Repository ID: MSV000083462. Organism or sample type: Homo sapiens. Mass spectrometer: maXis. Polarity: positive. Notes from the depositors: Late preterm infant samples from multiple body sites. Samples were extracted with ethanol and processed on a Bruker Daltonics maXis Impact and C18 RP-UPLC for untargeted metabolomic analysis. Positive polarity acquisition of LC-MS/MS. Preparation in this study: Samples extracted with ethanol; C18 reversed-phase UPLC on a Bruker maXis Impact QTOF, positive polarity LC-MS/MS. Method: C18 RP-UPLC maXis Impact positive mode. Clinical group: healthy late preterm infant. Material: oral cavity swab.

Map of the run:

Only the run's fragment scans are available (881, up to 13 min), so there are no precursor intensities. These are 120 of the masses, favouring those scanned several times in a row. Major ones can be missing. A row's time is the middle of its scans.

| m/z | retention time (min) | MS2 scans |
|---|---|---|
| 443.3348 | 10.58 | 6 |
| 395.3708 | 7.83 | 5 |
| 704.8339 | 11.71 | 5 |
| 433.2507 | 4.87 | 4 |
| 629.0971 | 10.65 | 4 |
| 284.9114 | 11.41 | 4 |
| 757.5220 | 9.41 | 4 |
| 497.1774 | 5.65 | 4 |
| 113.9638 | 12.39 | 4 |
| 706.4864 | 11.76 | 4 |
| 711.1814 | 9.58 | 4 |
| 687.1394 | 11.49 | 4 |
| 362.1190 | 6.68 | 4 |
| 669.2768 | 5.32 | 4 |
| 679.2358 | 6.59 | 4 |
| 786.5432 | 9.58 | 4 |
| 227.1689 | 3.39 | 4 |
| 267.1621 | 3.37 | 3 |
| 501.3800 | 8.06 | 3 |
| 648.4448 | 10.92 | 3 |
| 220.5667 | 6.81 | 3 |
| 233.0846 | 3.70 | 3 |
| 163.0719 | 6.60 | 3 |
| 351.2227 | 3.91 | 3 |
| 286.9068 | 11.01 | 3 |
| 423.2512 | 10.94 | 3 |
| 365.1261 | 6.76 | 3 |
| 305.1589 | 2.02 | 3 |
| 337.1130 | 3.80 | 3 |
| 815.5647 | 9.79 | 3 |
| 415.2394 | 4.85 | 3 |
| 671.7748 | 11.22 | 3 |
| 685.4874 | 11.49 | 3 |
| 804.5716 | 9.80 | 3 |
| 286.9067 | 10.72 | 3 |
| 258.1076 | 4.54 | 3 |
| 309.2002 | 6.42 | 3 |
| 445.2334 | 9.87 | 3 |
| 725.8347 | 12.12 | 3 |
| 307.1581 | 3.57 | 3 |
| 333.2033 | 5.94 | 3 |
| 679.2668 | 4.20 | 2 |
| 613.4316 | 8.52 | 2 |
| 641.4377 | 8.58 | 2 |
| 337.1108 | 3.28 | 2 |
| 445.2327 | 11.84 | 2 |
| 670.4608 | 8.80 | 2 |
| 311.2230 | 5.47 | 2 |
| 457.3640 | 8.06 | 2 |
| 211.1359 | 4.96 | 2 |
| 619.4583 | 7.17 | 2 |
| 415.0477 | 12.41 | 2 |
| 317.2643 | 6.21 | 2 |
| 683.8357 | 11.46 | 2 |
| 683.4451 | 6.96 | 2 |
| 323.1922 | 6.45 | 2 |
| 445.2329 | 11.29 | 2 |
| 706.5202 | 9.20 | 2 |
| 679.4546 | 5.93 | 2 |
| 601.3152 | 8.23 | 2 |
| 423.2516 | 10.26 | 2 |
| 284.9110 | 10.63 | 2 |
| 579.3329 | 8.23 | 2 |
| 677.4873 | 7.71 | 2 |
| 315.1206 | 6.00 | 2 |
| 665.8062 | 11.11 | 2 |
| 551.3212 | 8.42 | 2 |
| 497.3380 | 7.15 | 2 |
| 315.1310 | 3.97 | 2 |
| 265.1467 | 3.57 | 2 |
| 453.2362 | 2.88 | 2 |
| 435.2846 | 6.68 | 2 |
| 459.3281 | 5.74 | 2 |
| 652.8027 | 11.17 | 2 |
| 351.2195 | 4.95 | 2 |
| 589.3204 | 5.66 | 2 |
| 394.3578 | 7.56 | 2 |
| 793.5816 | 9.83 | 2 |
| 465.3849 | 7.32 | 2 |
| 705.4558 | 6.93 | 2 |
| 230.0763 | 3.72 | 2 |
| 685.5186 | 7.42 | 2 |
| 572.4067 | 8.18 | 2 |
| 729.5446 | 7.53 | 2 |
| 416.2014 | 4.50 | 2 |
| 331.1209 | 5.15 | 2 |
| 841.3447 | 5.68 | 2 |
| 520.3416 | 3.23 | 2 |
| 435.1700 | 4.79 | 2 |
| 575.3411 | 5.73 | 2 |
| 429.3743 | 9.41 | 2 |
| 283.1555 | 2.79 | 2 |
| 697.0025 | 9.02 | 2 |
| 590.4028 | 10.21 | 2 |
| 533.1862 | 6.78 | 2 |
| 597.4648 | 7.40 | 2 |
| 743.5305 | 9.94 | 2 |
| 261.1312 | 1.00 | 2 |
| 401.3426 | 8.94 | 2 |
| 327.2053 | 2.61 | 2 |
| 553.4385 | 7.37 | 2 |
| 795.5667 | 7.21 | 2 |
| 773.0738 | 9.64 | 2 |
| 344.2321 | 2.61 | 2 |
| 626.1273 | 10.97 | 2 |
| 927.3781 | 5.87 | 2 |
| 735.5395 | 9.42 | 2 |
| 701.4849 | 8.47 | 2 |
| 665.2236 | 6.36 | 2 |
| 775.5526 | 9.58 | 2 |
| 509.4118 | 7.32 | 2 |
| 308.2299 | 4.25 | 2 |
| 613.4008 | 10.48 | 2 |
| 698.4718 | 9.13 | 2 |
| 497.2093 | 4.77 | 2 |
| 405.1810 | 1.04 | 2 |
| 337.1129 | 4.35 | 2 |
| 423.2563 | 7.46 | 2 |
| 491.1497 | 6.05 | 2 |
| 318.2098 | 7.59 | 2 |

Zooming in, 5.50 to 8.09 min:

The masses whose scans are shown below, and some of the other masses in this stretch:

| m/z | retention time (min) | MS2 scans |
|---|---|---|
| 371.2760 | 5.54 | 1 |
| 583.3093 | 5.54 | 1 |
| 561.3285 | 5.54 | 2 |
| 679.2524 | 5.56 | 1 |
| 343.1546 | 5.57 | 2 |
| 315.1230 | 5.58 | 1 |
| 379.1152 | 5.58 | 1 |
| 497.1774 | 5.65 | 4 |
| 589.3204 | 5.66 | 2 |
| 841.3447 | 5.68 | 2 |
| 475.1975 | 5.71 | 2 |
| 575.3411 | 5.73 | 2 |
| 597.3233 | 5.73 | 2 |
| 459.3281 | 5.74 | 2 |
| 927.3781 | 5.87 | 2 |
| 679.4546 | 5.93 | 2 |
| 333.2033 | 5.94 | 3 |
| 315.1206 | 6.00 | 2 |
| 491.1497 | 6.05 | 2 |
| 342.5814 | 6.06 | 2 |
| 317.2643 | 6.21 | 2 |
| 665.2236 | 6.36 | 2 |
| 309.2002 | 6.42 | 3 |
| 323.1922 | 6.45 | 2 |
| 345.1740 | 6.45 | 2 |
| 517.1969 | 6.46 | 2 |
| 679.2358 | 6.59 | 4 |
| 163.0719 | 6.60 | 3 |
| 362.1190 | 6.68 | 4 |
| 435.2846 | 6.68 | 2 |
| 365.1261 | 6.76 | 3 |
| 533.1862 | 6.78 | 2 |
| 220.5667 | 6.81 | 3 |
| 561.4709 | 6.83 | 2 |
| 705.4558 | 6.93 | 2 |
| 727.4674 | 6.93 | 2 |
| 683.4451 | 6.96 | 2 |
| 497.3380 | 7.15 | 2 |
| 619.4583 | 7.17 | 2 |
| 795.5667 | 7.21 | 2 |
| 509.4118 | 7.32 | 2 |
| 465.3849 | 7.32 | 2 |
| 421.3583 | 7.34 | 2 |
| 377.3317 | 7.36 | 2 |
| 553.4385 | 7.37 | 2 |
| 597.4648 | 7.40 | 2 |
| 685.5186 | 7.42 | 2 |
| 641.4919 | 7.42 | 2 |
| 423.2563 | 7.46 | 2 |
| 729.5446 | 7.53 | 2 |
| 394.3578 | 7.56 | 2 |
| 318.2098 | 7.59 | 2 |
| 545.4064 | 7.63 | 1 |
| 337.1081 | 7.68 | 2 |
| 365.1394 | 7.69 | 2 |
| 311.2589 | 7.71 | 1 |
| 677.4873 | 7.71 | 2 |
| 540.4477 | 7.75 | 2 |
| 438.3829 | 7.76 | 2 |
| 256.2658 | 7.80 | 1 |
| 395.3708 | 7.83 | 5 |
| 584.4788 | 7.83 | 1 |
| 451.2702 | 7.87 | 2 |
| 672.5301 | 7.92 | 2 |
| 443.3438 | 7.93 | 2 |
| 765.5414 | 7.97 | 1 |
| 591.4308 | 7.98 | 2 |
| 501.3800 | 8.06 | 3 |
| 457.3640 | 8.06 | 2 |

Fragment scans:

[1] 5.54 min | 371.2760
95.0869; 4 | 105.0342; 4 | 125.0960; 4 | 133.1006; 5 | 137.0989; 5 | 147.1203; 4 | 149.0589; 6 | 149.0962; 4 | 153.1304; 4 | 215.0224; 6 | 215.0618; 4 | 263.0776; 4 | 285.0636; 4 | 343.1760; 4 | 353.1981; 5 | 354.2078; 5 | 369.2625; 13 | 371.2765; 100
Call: Tentative composition C21H39O5+. This scan alone may not settle the call.

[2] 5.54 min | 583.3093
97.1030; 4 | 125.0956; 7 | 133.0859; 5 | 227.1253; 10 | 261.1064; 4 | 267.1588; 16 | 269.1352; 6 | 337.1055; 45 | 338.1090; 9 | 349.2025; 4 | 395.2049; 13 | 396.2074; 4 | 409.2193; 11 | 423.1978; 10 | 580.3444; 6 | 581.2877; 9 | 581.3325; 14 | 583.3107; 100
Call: Tentative composition C28H48NaO11+. This scan alone may not settle the call.

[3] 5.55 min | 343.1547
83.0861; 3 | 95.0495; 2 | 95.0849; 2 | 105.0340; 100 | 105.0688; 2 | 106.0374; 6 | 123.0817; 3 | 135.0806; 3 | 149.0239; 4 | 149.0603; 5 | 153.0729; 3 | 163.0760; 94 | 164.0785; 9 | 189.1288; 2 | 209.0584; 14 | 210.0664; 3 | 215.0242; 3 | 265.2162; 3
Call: [M+H]+ of C20H22O5; best candidate, uncertain: Di(propylene glycol) dibenzoate, CC(COCC(C)OC(=O)c1ccccc1)OC(=O)c1ccccc1. (p = 0.59). Likely class: Benzene and substituted derivatives.
Peak formulas, by exact mass: 105.0340 C7H5O+; 149.0603 C9H9O2+; 163.0760 C10H11O2+; 209.0584 C14H9O2+
Structure candidates for C20H22O5 [M+H]+, most likely first: Di(propylene glycol) dibenzoate, CC(COCC(C)OC(=O)c1ccccc1)OC(=O)c1ccccc1: 0.59; 2-(2-benzoyloxypropoxy)propyl benzoate, CC(COC(=O)c1ccccc1)OCC(C)OC(=O)c1ccccc1: 0.11; 3-(3-benzoyloxypropoxy)propyl benzoate, O=C(OCCCOCCCOC(=O)c1ccccc1)c1ccccc1: 0.10; 2-(1-benzoyloxypropan-2-yloxy)propyl benzoate, CC(COC(=O)c1ccccc1)OC(C)COC(=O)c1ccccc1: 0.09; something else: 0.11

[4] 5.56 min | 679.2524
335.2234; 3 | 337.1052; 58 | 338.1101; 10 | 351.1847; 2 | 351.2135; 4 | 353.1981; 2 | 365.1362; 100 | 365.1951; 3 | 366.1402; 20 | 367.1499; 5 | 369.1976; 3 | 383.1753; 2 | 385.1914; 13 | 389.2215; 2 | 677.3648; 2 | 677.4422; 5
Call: Candidate ion formulas, none certain: C40H39O10+ 0.17. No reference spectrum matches.

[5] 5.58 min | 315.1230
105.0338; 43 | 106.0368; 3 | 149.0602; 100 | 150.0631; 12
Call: [M+H]+ of C18H18O5; best candidate, uncertain: Diethylene glycol dibenzoate, O=C(OCCOCCOC(=O)c1ccccc1)c1ccccc1. (p = 0.56).
Peak formulas, by exact mass: 105.0338 C7H5O+; 149.0602 C9H9O2+
Structure candidates for C18H18O5 [M+H]+, most likely first: Diethylene glycol dibenzoate, O=C(OCCOCCOC(=O)c1ccccc1)c1ccccc1: 0.56; something else: 0.44

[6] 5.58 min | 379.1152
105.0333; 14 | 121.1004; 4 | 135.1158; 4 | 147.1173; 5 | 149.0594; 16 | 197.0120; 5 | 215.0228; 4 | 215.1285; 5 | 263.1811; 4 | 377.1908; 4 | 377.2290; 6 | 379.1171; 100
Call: Tentative composition C20H20NaO6+. This scan alone may not settle the call. (p = 0.72).
Peak formulas, by exact mass: 105.0333 C7H5O+; 147.1173 C11H15+; 379.1171 C20H20NaO6+ (precursor)

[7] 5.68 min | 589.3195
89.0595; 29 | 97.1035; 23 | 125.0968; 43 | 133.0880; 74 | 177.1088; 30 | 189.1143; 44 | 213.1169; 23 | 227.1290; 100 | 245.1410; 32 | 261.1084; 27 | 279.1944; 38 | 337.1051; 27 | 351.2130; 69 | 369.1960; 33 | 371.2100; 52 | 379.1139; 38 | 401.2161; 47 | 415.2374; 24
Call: Tentative composition C29H49O12+.
Peak formulas, by exact mass: 89.0595 C4H9O2+; 125.0968 C8H13O+; 133.0880 C6H13O3+; 189.1143 C9H17O4+; 227.1290 C12H19O4+; 245.1410 C12H21O5+; 279.1944 C17H27O3+; 371.2100 C19H31O7+; 401.2161 C20H33O8+; 415.2374 C21H35O8+

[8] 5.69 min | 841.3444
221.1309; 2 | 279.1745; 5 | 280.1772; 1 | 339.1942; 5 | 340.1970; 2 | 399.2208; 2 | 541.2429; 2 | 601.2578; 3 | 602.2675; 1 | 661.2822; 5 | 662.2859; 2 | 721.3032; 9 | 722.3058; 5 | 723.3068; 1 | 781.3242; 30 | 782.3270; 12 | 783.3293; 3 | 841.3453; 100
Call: Precursor loses C2H4O2 to 781.3242, C6H12O6 to 661.2822. No formula scored well. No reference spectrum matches.

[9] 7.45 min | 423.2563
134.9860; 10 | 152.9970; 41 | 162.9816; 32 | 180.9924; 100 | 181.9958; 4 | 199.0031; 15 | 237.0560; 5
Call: Tentative composition C20H40O7P+. This scan alone may not settle the call. Much of the strong signal is not assigned to this ion.

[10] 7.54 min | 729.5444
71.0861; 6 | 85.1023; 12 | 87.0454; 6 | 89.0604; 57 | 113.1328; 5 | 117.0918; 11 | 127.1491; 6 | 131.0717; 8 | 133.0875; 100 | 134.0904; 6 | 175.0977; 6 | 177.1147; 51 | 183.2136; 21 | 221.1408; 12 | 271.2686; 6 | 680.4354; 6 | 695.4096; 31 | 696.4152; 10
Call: Tentative composition C37H77O13+. Another ion of the same compound would help confirm this. (p = 0.72).
Peak formulas, by exact mass: 71.0861 C5H11+; 85.1023 C6H13+; 87.0454 C4H7O2+; 89.0604 C4H9O2+; 113.1328 C8H17+; 117.0918 C6H13O2+; 127.1491 C9H19+; 131.0717 C6H11O3+; 133.0875 C6H13O3+; 175.0977 C8H15O4+; 221.1408 C10H21O5+

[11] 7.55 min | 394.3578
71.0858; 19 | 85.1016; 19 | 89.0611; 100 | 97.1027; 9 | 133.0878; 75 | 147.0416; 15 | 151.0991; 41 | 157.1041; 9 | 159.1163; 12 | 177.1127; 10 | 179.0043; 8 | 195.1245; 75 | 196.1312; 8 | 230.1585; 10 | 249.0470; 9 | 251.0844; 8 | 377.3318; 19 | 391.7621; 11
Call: [M+NH4]+ of C21H44O5; a weak lead is 2-[2-[2-(2-tridecoxyethoxy)ethoxy]ethoxy]ethanol, CCCCCCCCCCCCCOCCOCCOCCOCCO or something close to it. (p = 0.56). Likely class: Organooxygen compounds. This scan alone may not settle the call.
Peak formulas, by exact mass: 71.0858 C5H11+; 85.1016 C6H13+; 97.1027 C7H13+; 159.1163 C12H15+; 195.1245 C8H19O5+

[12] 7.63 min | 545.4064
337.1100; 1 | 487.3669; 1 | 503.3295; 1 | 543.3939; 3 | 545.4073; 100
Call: Tentative composition C28H58NaO8+. Another ion of the same compound would help confirm this.

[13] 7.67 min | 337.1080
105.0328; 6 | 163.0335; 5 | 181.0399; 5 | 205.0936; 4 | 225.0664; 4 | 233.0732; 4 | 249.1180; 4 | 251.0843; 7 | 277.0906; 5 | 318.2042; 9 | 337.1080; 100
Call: Tentative composition C18H18NaO5+. Another ion of the same compound would help confirm this.

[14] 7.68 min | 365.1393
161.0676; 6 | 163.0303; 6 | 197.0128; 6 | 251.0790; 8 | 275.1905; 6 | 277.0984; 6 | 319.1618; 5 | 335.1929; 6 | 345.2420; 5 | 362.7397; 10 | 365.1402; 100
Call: Tentative composition C20H22NaO5+. This scan alone may not settle the call.

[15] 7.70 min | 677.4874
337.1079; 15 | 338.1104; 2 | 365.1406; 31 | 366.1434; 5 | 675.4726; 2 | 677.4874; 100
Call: Tentative composition C34H70NaO11+. Another ion of the same compound would help confirm this.

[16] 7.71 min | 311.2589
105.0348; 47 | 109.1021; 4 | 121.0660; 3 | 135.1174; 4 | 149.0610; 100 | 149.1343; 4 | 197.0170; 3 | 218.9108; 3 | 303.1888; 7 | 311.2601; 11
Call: Candidate ion formulas, none certain: C19H35O3+ 0.82. Under C19H35O3+: assigned product ions: 149.1343 C11H17+, 109.1021 C8H13+, 105.0348 C7H5O+. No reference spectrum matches.

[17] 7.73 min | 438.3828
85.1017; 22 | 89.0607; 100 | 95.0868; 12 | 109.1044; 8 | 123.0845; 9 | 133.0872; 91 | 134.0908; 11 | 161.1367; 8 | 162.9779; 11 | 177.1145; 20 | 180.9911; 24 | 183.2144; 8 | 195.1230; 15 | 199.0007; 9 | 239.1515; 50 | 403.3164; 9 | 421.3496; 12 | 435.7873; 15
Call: C23H52NO6+; most likely C23H48O6 as [M+NH4]+. No structure assigned. (p = 0.82). Likely class: Organooxygen compounds.
Peak formulas, by exact mass: 85.1017 C6H13+; 95.0868 C7H11+; 195.1230 C8H19O5+; 421.3496 C23H49O6+
Structure candidates for C23H48O6 [M+NH4]+, most likely first: 2-[2-[2-[2-(2-tridecoxyethoxy)ethoxy]ethoxy]ethoxy]ethanol, CCCCCCCCCCCCCOCCOCCOCCOCCOCCO: 0.23; something else: 0.77

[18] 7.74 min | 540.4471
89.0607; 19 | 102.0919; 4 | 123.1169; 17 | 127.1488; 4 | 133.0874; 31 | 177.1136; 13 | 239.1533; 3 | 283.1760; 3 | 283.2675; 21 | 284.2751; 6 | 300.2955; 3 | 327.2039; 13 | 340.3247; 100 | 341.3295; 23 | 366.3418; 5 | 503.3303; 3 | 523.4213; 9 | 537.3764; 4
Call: Tentative composition C28H62NO8+. This scan alone may not settle the call.

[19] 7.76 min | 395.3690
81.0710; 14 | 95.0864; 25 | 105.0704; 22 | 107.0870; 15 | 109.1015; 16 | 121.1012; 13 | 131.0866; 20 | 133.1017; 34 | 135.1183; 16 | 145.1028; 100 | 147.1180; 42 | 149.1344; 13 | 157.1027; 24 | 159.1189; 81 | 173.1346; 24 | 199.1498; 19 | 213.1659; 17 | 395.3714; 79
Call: C29H47+; most likely C29H50O2 as [M+H-2H2O]+. No structure assigned. (p = 0.90). Likely class: Steroids and steroid derivatives.
Peak formulas, by exact mass: 81.0710 C6H9+; 95.0864 C7H11+; 105.0704 C8H9+; 107.0870 C8H11+; 109.1015 C8H13+; 121.1012 C9H13+; 131.0866 C10H11+; 133.1017 C10H13+; 135.1183 C10H15+; 145.1028 C11H13+; 147.1180 C11H15+; 149.1344 C11H17+; 157.1027 C12H13+; 159.1189 C12H15+; 173.1346 C13H17+; 199.1498 C15H19+; 213.1659 C16H21+; 395.3714 C29H47+ (precursor)

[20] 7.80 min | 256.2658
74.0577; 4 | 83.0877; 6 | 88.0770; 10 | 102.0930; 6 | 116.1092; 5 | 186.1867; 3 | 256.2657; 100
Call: [M+H]+ of C16H33NO; a weak lead is Palmitamide, CCCCCCCCCCCCCCCC(N)=O or something close to it. (p = 0.58). Likely class: Fatty Acyls.
Peak formulas, by exact mass: 88.0770 C4H10NO+; 102.0930 C5H12NO+; 186.1867 C11H24NO+; 256.2657 C16H34NO+ (precursor)
Structure candidates for C16H33NO [M+H]+, most likely first: Palmitamide, CCCCCCCCCCCCCCCC(N)=O: 0.41; something else: 0.59

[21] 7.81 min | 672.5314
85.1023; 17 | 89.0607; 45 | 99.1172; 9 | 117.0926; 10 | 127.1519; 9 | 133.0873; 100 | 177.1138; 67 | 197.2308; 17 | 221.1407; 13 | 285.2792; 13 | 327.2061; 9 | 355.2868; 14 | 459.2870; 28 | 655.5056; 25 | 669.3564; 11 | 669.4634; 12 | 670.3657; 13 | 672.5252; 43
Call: Tentative composition C34H74NO11+. (p = 0.58).
Peak formulas, by exact mass: 85.1023 C6H13+; 89.0607 C4H9O2+; 99.1172 C7H15+; 117.0926 C6H13O2+; 133.0873 C6H13O3+; 177.1138 C8H17O4+; 221.1407 C10H21O5+; 285.2792 C18H37O2+; 355.2868 C21H39O4+; 655.5056 C34H71O11+; 672.5252 C34H74NO11+ (precursor)
Structure candidates for C34H70O11 [M+NH4]+, most likely first: CCCCCCCCCCCCCCOCCOCCOCCOCCOCCOCCOCCOCCOCCOCCO: 0.40; CCCCCCCCOCCOCCOCCOCCOCCOCCOCCOCCOCCOCCOCCCCCC: 0.08; something else: 0.52

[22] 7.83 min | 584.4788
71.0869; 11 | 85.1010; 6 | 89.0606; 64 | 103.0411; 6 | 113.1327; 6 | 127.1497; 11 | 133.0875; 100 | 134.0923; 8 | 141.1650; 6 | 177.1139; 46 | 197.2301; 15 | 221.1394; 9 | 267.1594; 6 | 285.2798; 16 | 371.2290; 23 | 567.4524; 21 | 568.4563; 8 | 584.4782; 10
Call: C30H66NO9+; most likely C30H62O9 as [M+NH4]+. No structure assigned. This scan alone may not settle the call. (p = 0.70).
Peak formulas, by exact mass: 71.0869 C5H11+; 85.1010 C6H13+; 89.0606 C4H9O2+; 113.1327 C8H17+; 127.1497 C9H19+; 133.0875 C6H13O3+; 141.1650 C10H21+; 177.1139 C8H17O4+; 221.1394 C10H21O5+; 267.1594 C15H23O4+; 285.2798 C18H37O2+; 371.2290 C16H35O9+; 567.4524 C30H63O9+; 584.4782 C30H66NO9+ (precursor)
Structure candidates for C30H62O9 [M+NH4]+, most likely first: CCCCCCCCCCCCCCOCCOCCOCCOCCOCCOCCOCCOCCO: 0.42; something else: 0.58

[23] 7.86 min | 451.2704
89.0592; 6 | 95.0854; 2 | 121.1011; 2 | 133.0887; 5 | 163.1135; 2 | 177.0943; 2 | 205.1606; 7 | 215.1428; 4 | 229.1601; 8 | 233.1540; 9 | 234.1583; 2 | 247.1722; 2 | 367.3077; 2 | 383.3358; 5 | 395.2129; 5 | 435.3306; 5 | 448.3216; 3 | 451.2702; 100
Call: Tentative composition C23H40NaO7+. Another ion of the same compound would help confirm this. (p = 0.67).
Peak formulas, by exact mass: 89.0592 C4H9O2+; 95.0854 C7H11+; 121.1011 C9H13+; 163.1135 C11H15O+; 205.1606 C14H21O+; 229.1601 C16H21O+; 247.1722 C16H23O2+; 451.2702 C23H40NaO7+ (precursor)

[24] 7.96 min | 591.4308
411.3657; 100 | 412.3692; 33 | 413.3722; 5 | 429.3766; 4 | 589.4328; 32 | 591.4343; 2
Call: C35H59O7+; most likely C35H58O7 as [M+H]+. No structure assigned. This scan alone may not settle the call. (p = 0.85).
Peak formulas, by exact mass: 411.3657 C29H47O+
Structure candidates for C35H58O7 [M+H]+, most likely first: CCC(CCC(C)C1CCC2C3C(=O)C=C4CC(OC5OC(CO)C(O)C(O)C5O)CCC4(C)C3CCC12C)C(C)C: 0.38; something else: 0.62

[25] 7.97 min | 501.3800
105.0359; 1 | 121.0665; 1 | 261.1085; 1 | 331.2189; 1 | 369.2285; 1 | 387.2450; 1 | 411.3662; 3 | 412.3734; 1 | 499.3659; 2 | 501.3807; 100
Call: Tentative composition C26H54NaO7+. Another ion of the same compound would help confirm this.

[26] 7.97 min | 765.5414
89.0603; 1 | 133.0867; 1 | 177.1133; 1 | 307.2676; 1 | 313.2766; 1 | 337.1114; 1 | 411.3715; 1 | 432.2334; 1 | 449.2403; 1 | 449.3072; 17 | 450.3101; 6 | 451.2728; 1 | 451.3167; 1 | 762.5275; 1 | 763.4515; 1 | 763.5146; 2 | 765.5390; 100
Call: Tentative composition C42H79NaO8P+. Another ion of the same compound would help confirm this. (p = 0.82).
Peak formulas, by exact mass: 451.3167 C23H48O6P+; 765.5390 C42H79NaO8P+ (precursor)

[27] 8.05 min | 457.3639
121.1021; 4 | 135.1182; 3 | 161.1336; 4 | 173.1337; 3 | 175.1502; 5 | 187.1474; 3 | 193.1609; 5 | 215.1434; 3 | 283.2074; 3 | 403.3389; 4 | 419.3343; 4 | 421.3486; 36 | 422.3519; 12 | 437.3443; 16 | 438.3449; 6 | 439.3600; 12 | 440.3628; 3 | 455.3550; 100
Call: Tentative composition C30H47O3+. What was isolated is the M+2 isotope of that ion. (p = 0.54)

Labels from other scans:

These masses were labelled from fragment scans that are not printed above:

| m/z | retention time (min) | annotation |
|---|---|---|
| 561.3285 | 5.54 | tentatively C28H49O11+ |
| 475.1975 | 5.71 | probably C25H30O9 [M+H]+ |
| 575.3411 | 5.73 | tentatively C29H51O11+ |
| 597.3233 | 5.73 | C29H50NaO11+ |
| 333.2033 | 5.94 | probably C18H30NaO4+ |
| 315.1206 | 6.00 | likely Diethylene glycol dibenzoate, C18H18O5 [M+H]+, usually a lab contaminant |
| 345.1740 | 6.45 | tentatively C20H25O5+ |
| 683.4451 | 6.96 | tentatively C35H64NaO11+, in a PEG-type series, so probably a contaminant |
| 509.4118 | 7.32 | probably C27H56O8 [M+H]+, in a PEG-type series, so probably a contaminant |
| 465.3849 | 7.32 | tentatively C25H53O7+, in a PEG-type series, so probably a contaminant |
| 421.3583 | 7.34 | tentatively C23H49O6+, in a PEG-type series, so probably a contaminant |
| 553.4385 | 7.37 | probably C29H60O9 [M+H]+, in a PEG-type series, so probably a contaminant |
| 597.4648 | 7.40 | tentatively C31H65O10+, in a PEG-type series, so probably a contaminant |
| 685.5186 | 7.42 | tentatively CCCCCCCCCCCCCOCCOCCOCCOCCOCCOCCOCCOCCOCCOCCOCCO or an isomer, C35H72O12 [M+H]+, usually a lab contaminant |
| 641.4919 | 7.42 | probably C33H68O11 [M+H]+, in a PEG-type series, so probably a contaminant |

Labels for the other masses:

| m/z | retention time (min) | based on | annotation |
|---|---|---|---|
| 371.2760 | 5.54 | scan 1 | tentatively C21H39O5+ |
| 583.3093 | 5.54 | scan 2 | tentatively C28H48NaO11+ |
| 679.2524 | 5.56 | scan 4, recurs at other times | unlabelled (perhaps background, or a peak's tail) |
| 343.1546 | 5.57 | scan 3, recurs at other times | tentatively Di(propylene glycol) dibenzoate, C20H22O5 [M+H]+, usually a lab contaminant (perhaps background, or a peak's tail) |
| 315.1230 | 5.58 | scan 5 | tentatively Diethylene glycol dibenzoate, C18H18O5 [M+H]+, usually a lab contaminant |
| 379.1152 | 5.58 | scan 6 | tentatively C20H20NaO6+ |
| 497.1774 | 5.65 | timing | probably [M+Na]+ of the molecule that gives 475.1975 (C25H30O9) |
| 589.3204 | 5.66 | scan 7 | tentatively C29H49O12+ |
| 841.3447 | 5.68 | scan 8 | unlabelled |
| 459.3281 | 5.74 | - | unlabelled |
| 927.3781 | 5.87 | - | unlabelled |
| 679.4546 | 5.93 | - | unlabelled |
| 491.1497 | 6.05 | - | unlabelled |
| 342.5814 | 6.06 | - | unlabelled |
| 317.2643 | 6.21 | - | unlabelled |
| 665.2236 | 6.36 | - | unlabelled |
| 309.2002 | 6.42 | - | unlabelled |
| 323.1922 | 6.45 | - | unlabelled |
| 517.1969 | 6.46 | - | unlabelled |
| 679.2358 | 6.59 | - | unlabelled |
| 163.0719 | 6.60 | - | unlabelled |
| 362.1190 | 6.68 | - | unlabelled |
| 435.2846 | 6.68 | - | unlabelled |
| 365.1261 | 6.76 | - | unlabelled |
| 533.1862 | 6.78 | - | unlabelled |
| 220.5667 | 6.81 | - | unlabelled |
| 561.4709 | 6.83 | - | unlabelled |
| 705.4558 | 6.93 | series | probably an ethoxylated polymer, one of a series 44.026 Da apart in neutral mass |
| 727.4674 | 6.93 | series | probably an ethoxylated polymer, one of a series 44.026 Da apart in neutral mass |
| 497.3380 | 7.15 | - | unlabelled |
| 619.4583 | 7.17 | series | probably an ethoxylated polymer, one of a series 44.026 Da apart in neutral mass |
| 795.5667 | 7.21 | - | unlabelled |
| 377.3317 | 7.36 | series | probably an ethoxylated polymer, one of a series 44.026 Da apart in neutral mass |
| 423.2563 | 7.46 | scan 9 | tentatively C20H40O7P+ (the spectrum may be mixed) |
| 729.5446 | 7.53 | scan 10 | tentatively C37H77O13+, in a PEG-type series, so probably a contaminant |
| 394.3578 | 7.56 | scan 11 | tentatively 2-[2-[2-(2-tridecoxyethoxy)ethoxy]ethoxy]ethanol or an isomer, C21H44O5 [M+NH4]+, usually a lab contaminant |
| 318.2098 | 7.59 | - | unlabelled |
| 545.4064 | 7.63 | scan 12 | tentatively C28H58NaO8+ |
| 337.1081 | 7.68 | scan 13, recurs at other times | tentatively C18H18NaO5+ (perhaps background, or a peak's tail) |
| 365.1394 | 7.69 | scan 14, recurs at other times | tentatively C20H22NaO5+ (perhaps background, or a peak's tail) |
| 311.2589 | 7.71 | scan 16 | unlabelled |
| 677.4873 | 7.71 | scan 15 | tentatively C34H70NaO11+ |
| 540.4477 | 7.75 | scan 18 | tentatively C28H62NO8+ |
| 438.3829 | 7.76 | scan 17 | probably C23H48O6 [M+NH4]+ |
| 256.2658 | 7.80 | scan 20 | tentatively Palmitamide or an isomer, C16H33NO [M+H]+, usually a lab contaminant |
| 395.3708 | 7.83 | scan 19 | probably C29H50O2 [M+H-2H2O]+ |
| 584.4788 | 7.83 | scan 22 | probably C30H62O9 [M+NH4]+ |
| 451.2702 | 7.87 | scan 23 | tentatively C23H40NaO7+ |
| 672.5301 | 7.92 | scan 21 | tentatively C34H74NO11+ |
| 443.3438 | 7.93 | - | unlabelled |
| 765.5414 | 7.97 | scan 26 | tentatively C42H79NaO8P+ |
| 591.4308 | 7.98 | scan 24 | probably C35H58O7 [M+H]+ |
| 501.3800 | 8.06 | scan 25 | tentatively C26H54NaO7+ |
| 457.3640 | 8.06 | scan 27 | perhaps an isotope peak of C30H47O3+ |

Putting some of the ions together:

- At 5.71 min, 2 masses probably come from one molecule, C25H30O9: 475.1975 [M+H]+ and 497.1774 [M+Na]+.